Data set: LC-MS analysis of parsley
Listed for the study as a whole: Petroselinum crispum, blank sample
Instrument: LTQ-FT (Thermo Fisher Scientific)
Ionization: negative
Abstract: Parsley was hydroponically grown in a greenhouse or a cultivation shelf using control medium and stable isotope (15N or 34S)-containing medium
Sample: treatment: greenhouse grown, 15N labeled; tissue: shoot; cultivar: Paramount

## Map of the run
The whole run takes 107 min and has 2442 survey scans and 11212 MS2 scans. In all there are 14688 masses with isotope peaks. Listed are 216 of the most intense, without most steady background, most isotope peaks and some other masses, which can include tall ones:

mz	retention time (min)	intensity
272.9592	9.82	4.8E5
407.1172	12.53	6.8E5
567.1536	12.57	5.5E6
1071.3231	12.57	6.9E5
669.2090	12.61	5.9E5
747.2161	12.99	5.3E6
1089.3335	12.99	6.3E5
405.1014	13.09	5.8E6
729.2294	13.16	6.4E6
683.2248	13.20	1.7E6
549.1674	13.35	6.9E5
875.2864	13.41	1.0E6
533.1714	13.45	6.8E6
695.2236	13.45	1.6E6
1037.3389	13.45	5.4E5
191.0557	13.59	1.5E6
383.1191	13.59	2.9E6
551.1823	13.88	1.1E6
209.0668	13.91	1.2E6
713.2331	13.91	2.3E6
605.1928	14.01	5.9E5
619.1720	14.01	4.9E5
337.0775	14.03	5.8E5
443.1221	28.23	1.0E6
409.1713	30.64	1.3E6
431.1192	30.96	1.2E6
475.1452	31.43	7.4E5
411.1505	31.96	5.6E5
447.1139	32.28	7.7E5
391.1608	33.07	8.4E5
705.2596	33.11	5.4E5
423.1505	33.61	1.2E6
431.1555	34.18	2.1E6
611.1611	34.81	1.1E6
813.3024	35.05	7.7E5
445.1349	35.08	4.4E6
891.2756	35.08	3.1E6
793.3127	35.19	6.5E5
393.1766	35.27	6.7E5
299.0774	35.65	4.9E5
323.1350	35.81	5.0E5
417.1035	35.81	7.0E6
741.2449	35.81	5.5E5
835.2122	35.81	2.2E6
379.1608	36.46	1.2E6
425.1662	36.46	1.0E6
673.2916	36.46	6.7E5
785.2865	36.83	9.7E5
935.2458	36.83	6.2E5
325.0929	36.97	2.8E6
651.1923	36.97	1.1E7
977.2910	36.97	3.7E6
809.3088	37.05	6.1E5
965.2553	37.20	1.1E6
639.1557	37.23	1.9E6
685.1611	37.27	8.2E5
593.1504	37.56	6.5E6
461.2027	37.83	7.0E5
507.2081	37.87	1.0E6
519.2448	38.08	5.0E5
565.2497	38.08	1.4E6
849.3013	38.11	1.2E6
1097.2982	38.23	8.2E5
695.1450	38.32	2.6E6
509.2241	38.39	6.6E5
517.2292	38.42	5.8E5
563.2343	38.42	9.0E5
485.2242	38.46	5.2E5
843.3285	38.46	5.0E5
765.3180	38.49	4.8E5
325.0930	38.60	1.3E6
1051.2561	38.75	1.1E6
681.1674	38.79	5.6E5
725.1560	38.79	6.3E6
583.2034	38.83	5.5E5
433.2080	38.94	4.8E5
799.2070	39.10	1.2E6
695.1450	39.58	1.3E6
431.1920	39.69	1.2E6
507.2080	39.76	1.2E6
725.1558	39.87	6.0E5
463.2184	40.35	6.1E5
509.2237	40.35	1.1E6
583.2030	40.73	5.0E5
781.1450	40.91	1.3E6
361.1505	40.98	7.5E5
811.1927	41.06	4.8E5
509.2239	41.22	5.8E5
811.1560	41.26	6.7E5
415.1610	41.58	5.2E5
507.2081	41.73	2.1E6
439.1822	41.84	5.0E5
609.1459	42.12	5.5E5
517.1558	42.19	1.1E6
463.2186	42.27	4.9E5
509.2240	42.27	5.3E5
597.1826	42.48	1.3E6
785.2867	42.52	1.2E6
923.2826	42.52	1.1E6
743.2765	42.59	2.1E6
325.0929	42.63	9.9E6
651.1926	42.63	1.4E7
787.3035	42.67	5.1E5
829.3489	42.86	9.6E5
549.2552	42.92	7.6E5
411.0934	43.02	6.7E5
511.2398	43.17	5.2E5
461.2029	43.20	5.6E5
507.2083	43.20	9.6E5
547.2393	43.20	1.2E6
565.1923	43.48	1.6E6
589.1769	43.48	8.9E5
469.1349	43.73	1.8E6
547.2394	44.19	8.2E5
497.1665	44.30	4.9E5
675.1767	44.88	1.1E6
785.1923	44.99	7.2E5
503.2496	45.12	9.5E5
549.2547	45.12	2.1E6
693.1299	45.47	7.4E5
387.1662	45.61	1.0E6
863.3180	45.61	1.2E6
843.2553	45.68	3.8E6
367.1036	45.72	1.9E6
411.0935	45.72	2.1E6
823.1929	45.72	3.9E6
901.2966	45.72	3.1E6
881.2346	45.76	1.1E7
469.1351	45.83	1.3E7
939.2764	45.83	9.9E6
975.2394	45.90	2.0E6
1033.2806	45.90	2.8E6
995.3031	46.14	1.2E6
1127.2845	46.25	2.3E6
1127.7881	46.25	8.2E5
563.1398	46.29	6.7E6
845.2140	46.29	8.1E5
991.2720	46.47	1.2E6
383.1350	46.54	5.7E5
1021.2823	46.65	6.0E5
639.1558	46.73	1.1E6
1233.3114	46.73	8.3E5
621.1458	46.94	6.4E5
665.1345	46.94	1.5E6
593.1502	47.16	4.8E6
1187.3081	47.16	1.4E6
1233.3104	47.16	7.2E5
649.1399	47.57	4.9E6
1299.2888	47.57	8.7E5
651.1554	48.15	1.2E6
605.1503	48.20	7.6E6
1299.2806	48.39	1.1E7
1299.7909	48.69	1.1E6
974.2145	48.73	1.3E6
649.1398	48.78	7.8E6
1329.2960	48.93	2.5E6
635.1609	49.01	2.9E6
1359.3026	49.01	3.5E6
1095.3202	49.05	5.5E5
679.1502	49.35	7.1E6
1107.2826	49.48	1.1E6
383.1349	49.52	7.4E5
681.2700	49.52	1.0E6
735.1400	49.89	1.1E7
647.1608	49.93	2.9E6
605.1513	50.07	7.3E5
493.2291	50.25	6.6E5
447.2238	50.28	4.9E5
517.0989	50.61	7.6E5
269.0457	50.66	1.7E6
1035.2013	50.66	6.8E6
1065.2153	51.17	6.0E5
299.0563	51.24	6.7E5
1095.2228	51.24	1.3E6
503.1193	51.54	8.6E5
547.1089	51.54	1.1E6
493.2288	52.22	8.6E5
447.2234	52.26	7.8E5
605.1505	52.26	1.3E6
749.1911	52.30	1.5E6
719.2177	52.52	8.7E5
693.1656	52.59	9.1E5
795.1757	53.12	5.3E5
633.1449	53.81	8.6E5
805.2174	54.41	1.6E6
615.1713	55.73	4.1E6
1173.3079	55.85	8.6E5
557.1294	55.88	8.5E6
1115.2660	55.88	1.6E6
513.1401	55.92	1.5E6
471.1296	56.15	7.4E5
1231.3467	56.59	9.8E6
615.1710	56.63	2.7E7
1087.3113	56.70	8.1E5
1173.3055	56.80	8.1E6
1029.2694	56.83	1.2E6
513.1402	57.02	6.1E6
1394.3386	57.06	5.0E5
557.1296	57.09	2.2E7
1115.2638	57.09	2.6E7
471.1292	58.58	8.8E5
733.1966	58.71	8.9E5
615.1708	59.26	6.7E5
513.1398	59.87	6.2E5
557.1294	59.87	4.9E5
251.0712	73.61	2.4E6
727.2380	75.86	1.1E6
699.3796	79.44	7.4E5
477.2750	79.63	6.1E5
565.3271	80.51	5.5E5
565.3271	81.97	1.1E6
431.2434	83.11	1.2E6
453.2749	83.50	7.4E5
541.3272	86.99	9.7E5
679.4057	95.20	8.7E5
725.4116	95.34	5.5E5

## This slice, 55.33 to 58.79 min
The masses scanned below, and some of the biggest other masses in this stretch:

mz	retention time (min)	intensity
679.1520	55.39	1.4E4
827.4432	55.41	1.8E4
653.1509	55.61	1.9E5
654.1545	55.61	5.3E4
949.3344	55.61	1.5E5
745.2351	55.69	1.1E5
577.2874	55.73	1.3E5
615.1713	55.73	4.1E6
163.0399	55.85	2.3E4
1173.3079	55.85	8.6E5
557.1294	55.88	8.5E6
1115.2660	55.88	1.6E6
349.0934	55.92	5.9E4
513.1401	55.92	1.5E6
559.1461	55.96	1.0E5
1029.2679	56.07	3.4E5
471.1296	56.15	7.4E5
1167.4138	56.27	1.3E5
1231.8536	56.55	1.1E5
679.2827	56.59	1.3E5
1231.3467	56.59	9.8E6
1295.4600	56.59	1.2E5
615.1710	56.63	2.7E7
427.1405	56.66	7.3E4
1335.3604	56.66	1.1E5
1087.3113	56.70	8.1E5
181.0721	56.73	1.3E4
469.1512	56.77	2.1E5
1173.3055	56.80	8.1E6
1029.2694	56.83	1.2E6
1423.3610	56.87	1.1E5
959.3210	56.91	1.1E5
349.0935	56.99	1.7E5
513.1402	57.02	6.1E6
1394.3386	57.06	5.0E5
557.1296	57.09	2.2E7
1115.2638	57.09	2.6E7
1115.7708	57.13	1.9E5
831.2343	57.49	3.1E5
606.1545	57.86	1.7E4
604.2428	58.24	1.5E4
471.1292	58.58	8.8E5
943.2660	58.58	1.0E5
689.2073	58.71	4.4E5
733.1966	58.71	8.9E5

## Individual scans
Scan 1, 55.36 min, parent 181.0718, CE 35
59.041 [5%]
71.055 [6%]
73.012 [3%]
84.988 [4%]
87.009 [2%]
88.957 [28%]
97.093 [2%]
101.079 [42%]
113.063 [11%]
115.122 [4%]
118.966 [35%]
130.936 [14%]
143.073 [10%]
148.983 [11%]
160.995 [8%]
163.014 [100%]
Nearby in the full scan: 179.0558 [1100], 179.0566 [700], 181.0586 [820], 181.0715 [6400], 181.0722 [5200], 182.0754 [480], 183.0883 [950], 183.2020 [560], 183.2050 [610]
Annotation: Tentative composition C6H13O6-. Much of the strong signal is not assigned to this ion. The spectrum may be mixed.

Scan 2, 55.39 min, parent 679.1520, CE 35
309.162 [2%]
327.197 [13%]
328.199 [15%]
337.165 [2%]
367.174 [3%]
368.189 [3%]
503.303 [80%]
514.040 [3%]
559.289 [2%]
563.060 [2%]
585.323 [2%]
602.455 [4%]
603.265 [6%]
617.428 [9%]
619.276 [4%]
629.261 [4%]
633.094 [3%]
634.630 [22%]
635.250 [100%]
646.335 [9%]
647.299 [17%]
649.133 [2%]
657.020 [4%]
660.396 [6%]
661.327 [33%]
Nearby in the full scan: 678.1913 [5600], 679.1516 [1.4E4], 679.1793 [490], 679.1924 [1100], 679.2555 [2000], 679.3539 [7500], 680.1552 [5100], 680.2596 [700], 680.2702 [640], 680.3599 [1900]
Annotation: Tentative composition C30H31O18-. Much of the strong signal is not assigned to this ion.

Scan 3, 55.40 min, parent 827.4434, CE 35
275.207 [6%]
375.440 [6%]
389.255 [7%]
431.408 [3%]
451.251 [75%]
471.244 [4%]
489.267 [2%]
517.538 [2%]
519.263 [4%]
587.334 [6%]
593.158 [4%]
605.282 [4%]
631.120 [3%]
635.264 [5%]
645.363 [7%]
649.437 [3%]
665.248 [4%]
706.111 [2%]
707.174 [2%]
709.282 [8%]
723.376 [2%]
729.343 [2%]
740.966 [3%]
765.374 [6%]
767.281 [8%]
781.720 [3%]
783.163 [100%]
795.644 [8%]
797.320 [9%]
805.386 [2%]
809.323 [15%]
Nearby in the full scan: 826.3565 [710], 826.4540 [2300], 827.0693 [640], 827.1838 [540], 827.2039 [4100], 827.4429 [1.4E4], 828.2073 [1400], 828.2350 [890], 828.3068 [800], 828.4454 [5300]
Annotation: Tentative composition C42H67O16-. Much of the strong signal is not assigned to this ion.

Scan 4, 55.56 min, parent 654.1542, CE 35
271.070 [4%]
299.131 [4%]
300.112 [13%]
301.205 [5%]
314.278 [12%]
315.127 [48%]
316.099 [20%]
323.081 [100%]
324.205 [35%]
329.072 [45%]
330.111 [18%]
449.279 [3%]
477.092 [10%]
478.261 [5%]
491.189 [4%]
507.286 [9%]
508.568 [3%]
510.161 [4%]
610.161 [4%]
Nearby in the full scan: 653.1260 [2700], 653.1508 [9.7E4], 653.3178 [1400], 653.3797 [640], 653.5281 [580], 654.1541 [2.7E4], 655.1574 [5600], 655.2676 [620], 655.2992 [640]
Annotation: Ranked ion formulas (unconfirmed): C23H33N3O17P- 0.20.

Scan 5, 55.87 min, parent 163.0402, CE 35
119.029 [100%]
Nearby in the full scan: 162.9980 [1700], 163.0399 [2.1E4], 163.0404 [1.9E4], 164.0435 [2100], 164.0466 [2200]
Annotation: Tentative composition C9H7O3-. A better scan would help confirm this. Much of the strong signal is not assigned to this ion. The spectrum may be mixed.

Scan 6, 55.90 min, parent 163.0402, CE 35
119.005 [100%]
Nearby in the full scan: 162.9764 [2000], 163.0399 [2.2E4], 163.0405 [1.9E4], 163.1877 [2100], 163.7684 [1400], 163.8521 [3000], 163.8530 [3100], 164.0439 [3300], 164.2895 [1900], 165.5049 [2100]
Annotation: Tentative composition C9H7O3-. Much of the strong signal is not assigned to this ion. The spectrum may be mixed.

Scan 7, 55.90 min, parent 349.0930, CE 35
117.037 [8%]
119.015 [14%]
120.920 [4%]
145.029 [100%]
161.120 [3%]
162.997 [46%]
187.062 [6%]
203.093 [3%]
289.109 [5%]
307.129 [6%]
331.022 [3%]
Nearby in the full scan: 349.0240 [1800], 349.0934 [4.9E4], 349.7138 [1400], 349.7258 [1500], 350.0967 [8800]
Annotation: Tentative composition C17H17O8-.

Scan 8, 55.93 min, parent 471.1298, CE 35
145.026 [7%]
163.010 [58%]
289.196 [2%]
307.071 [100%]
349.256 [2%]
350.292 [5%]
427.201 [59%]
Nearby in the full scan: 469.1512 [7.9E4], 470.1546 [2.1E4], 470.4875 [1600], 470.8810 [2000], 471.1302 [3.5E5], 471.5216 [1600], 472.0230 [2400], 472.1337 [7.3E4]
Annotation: The ion is C24H23O10-. A better scan would help confirm this. Much of the strong signal is not assigned to this ion.

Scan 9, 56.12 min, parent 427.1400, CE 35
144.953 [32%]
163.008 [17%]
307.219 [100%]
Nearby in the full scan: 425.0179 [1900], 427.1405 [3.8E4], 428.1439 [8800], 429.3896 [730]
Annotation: The ion is C23H23O8-. A better scan would help confirm this. Much of the strong signal is not assigned to this ion.

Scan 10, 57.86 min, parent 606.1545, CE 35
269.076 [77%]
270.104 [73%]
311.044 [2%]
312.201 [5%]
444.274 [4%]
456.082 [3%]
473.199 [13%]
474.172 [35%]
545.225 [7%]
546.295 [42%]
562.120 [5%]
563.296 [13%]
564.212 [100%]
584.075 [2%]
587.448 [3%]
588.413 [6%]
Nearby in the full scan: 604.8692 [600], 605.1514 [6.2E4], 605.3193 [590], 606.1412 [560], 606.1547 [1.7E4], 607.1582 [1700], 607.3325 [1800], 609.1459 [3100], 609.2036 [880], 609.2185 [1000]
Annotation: Tentative composition C28H29O15-. The selected precursor is its M+1 isotope peak.

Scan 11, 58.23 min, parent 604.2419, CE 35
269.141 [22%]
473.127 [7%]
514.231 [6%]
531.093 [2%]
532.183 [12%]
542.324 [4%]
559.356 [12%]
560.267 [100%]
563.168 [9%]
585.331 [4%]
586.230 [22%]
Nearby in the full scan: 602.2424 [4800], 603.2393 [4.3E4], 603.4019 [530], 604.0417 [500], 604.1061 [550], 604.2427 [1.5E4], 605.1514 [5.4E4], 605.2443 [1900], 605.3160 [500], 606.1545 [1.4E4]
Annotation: Neutral losses: H2O to 586.230.

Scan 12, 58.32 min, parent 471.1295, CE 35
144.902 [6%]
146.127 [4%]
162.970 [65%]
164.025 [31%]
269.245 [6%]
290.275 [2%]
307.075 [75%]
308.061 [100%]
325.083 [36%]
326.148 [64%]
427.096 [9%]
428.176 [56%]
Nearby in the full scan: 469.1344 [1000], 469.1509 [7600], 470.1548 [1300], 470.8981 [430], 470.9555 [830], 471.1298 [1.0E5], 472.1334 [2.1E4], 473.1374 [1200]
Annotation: Ranked ion formulas (unconfirmed): C16H29N2O10P2- 0.78. The first would be C16H30N2O10P2 as [M-H]-. Assuming C16H29N2O10P2-: fragment formulas: 308.061 C14H16NO3P2-, 307.075 C15H16O5P-, 164.025 CH12NO4P2-.

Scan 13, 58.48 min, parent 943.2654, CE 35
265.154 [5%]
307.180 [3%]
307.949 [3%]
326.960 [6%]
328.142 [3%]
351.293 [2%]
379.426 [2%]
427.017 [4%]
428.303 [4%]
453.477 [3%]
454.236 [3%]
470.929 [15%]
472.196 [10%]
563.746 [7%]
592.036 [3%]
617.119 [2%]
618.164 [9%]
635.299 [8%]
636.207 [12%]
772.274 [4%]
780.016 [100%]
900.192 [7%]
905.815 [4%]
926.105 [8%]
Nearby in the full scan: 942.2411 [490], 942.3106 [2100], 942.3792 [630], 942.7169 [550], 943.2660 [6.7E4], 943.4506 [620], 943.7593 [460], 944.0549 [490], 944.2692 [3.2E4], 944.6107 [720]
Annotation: Tentative composition C48H47O20-. A better scan would help confirm this. Much of the strong signal is not assigned to this ion.

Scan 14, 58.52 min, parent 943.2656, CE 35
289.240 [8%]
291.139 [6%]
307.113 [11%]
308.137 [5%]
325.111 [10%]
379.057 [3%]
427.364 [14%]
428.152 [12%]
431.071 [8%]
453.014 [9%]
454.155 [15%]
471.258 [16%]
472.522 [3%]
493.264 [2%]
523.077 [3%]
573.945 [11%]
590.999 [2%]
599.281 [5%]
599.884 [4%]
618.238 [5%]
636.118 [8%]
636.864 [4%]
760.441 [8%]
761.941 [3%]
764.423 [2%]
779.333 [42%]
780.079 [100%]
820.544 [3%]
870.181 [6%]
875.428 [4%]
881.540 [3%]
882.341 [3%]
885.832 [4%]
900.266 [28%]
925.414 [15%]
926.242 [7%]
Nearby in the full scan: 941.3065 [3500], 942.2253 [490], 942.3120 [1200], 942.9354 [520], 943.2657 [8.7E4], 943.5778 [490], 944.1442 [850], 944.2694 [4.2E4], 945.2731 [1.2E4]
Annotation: Tentative composition C48H47O20-. A better scan would help confirm this. Much of the strong signal is not assigned to this ion.

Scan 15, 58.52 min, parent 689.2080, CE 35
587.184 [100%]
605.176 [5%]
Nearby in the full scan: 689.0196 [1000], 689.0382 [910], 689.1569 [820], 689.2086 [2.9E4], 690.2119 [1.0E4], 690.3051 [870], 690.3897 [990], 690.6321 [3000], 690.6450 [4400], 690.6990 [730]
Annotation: Tentative composition C33H37O16-. A better scan would help confirm this. Much of the strong signal is not assigned to this ion.

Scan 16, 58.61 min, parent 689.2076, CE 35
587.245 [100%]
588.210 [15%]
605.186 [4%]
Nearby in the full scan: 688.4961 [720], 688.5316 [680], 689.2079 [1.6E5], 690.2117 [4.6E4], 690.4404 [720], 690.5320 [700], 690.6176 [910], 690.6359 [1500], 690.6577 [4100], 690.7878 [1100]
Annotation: Tentative composition C33H37O16-. A better scan would help confirm this. Much of the strong signal is not assigned to this ion.

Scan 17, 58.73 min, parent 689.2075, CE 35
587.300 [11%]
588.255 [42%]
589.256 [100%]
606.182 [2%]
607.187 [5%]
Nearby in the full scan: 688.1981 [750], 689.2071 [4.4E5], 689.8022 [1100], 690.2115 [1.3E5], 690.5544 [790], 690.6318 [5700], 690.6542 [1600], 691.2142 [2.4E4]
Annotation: Tentative composition C33H37O16-. A better scan would help confirm this. Much of the strong signal is not assigned to this ion.

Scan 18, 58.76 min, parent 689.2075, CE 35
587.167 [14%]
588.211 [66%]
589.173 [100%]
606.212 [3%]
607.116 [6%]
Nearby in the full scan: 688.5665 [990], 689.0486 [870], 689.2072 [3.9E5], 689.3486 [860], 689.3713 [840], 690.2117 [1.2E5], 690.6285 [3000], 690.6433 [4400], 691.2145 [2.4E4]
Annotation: Tentative composition C33H37O16-. A better scan would help confirm this.
Fragment ions: m/z 589.173 C32H29O11-

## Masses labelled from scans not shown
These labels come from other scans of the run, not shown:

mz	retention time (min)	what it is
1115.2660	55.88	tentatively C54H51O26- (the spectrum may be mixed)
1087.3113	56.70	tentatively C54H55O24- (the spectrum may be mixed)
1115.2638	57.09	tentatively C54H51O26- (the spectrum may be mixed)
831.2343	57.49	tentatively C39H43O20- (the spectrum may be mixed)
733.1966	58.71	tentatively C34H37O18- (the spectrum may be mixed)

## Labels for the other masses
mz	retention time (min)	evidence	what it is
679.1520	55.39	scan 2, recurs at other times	tentatively C30H31O18- (the spectrum may be mixed) (perhaps background, or a peak's tail)
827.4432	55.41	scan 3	tentatively C42H67O16- (the spectrum may be mixed)
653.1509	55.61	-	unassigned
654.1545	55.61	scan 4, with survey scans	probably an isotope peak of 653.1509
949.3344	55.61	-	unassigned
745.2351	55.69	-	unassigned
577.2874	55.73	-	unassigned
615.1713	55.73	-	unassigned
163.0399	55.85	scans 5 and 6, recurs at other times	tentatively C9H7O3- (the spectrum may be mixed) (perhaps background, or a peak's tail)
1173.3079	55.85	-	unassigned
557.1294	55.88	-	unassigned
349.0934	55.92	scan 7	tentatively C17H17O8-
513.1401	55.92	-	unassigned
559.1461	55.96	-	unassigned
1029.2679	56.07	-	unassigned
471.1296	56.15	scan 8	probably C24H23O10- (the spectrum may be mixed)
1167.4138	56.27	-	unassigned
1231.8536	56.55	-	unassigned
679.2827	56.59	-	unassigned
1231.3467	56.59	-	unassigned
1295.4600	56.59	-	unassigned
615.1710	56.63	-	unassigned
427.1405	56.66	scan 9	probably C23H23O8- (the spectrum may be mixed)
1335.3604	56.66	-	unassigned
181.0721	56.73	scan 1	tentatively C6H13O6- (the spectrum may be mixed)
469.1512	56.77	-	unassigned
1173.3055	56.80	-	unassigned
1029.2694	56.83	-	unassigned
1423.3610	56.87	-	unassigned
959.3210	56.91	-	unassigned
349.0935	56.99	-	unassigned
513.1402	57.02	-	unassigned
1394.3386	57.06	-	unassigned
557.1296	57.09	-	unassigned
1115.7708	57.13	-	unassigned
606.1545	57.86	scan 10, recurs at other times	perhaps an isotope peak of C28H29O15- (perhaps background, or a peak's tail)
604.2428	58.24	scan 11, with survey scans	probably an isotope peak of 603.2393
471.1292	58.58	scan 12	unassigned
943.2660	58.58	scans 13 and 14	tentatively C48H47O20- (the spectrum may be mixed)
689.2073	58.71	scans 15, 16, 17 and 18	tentatively C33H37O16- (the spectrum may be mixed)